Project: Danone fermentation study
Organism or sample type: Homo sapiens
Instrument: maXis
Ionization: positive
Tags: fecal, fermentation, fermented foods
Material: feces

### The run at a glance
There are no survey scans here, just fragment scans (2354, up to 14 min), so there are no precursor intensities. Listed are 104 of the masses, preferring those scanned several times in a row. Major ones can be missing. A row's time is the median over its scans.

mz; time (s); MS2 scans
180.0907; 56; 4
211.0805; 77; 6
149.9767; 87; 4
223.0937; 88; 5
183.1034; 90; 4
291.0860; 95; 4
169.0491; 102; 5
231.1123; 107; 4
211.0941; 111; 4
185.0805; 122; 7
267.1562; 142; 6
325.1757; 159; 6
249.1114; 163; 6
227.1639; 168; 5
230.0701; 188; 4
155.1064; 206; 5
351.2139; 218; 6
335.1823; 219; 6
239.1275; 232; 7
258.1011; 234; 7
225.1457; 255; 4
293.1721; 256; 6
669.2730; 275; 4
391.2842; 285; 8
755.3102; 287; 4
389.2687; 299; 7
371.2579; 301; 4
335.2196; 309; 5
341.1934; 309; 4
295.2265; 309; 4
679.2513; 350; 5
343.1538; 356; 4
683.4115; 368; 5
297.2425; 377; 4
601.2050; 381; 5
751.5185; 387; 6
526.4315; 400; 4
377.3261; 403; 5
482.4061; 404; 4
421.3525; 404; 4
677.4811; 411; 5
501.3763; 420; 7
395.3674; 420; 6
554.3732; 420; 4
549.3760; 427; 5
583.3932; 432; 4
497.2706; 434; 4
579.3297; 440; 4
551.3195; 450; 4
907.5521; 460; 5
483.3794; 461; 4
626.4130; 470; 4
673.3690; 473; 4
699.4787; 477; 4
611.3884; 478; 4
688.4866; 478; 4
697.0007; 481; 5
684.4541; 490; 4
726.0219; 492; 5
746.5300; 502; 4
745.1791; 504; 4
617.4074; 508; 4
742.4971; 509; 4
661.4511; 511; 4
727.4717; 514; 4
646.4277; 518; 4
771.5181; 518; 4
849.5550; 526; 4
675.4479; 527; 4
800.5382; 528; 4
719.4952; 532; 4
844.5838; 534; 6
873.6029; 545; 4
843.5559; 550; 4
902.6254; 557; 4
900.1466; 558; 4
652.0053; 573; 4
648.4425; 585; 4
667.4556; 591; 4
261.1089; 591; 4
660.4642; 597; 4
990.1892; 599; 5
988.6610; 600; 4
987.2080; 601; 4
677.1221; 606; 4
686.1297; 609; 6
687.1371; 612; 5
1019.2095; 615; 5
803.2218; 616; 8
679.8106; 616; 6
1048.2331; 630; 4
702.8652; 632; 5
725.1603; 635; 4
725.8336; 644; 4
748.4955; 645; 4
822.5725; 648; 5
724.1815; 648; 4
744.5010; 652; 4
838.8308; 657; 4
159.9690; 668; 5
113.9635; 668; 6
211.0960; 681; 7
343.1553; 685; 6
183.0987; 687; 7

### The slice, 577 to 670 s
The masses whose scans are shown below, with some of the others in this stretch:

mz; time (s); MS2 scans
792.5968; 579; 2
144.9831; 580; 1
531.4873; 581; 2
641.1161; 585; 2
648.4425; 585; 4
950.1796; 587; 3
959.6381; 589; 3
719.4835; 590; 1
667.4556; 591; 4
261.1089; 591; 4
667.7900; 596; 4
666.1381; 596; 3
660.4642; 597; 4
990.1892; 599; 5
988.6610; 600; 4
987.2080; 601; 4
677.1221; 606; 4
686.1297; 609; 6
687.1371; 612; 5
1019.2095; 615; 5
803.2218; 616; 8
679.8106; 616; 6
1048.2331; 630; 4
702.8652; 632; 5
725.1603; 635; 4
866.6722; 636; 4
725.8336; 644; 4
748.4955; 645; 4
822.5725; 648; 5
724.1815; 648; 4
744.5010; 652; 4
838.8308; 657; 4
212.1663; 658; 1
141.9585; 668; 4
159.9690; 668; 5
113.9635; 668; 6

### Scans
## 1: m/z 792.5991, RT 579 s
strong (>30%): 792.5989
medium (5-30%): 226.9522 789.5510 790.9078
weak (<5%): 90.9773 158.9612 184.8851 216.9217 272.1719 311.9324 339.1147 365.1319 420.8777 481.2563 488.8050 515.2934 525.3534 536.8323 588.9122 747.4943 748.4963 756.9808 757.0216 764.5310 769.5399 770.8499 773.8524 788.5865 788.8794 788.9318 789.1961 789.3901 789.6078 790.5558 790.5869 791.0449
Tentative composition C44H83NNaO9+. This ion alone may not settle the call.

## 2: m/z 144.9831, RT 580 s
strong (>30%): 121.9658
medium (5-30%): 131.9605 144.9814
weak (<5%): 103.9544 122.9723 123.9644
Reads as inorganic or metal-containing ion.

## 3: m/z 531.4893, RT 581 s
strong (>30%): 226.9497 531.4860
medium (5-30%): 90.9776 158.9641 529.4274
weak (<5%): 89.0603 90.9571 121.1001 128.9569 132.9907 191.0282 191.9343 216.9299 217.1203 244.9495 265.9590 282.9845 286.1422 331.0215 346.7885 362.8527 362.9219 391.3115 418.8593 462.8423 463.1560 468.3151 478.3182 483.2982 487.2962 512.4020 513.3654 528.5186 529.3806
Tentative composition C32H64N2NaO2+. This ion alone may not settle the call.

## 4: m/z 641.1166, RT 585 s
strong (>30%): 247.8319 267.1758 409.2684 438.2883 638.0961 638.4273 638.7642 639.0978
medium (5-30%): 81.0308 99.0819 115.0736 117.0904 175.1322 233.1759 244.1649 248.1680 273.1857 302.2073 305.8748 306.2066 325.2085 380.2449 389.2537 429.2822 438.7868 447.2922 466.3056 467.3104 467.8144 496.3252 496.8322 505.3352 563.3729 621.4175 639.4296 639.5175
Tentative composition C30H25O16+. A better scan would help confirm this. Much of the strong signal is not assigned to this ion.

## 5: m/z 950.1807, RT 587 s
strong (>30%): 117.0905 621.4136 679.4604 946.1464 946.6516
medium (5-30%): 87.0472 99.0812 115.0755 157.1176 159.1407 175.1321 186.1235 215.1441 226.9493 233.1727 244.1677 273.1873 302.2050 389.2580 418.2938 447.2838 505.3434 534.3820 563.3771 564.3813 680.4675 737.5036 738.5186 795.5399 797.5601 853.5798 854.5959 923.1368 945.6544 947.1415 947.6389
Small ions: 115.0755 C6H11O2+, 99.0812 C6H11O+.

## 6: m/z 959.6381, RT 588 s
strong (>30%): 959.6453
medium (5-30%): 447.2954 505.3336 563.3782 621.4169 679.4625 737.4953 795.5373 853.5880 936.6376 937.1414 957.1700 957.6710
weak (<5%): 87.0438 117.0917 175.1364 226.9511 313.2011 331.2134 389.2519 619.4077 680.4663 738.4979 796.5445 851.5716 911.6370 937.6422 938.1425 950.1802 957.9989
Losses from the precursor: CH4S to 911.6370. Small ions: 117.0917 C6H13O2+, 87.0438 C4H7O2+.

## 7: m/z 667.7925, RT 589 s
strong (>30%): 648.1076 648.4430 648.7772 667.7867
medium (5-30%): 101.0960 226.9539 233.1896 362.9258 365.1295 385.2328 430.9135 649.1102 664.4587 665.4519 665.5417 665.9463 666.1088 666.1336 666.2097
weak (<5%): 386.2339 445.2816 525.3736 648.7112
Reads as inorganic or metal-containing ion. A better scan would help confirm this.

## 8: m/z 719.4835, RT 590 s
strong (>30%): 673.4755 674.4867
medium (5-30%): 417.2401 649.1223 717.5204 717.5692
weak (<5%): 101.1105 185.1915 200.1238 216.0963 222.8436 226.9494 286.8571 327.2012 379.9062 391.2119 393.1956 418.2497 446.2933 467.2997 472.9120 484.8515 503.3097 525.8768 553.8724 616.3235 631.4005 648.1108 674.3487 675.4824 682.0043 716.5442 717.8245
Ranked ion formulas (unconfirmed): C40H67N2O9+ 0.51. The first would be C40H66N2O9 as [M+H]+. Assuming C40H67N2O9+: assigned product ions: 673.4755 C39H65N2O7+, 417.2401 C23H33N2O5+. Losses from the precursor: CH2O2 to 673.4755.

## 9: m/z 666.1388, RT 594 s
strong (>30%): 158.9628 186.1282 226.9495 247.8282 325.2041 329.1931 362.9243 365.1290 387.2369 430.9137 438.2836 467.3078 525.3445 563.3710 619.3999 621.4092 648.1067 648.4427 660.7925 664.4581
Reads as inorganic or metal-containing ion. A better scan would help confirm this.

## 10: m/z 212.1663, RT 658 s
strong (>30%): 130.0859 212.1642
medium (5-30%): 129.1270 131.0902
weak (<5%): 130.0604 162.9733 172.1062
C12H22NO2+; most likely C12H21NO2 as [M+H]+. No structure assigned.
Annotated peaks: 212.1642 C12H22NO2+ (precursor); 130.0859 C6H12NO2+; 129.1270 C8H17O+

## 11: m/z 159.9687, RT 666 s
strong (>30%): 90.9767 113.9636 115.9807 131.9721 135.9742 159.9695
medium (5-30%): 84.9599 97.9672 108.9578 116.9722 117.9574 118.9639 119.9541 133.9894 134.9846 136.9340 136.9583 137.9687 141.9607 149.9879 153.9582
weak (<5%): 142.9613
Reads as inorganic or metal-containing ion.

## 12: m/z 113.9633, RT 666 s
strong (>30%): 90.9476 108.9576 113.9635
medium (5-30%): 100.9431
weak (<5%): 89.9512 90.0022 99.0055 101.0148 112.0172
Reads as inorganic or metal-containing ion.

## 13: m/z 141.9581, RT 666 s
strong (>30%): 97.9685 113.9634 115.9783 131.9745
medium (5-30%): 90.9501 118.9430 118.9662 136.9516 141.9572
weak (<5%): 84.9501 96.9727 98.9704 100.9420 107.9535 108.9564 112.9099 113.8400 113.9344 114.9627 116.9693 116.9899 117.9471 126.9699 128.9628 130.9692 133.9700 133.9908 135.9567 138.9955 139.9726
Reads as inorganic or metal-containing ion.

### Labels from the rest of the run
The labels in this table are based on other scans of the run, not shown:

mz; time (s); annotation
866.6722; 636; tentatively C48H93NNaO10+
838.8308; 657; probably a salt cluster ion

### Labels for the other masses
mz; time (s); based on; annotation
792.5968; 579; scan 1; tentatively C44H83NNaO9+
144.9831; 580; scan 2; probably an inorganic or metal-containing ion
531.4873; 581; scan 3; tentatively C32H64N2NaO2+
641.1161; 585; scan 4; tentatively C30H25O16+ (the spectrum may be mixed)
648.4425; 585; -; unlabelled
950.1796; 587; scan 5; unlabelled
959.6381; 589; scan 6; unlabelled
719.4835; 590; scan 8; unlabelled
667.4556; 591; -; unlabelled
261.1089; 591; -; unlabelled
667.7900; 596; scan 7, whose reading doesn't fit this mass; unlabelled
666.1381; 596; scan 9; probably an inorganic or metal-containing ion
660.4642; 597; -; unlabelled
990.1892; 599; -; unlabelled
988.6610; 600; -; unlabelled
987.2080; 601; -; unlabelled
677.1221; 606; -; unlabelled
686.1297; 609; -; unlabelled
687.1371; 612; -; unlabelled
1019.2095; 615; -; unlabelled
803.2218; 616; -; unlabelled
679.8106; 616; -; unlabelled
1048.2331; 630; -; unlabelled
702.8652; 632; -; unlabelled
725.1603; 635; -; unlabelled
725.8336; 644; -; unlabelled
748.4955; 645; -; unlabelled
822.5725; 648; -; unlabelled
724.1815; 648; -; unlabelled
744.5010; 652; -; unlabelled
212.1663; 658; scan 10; probably C12H21NO2 [M+H]+
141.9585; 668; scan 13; probably an inorganic or metal-containing ion
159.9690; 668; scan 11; probably an inorganic or metal-containing ion
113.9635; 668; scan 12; probably an inorganic or metal-containing ion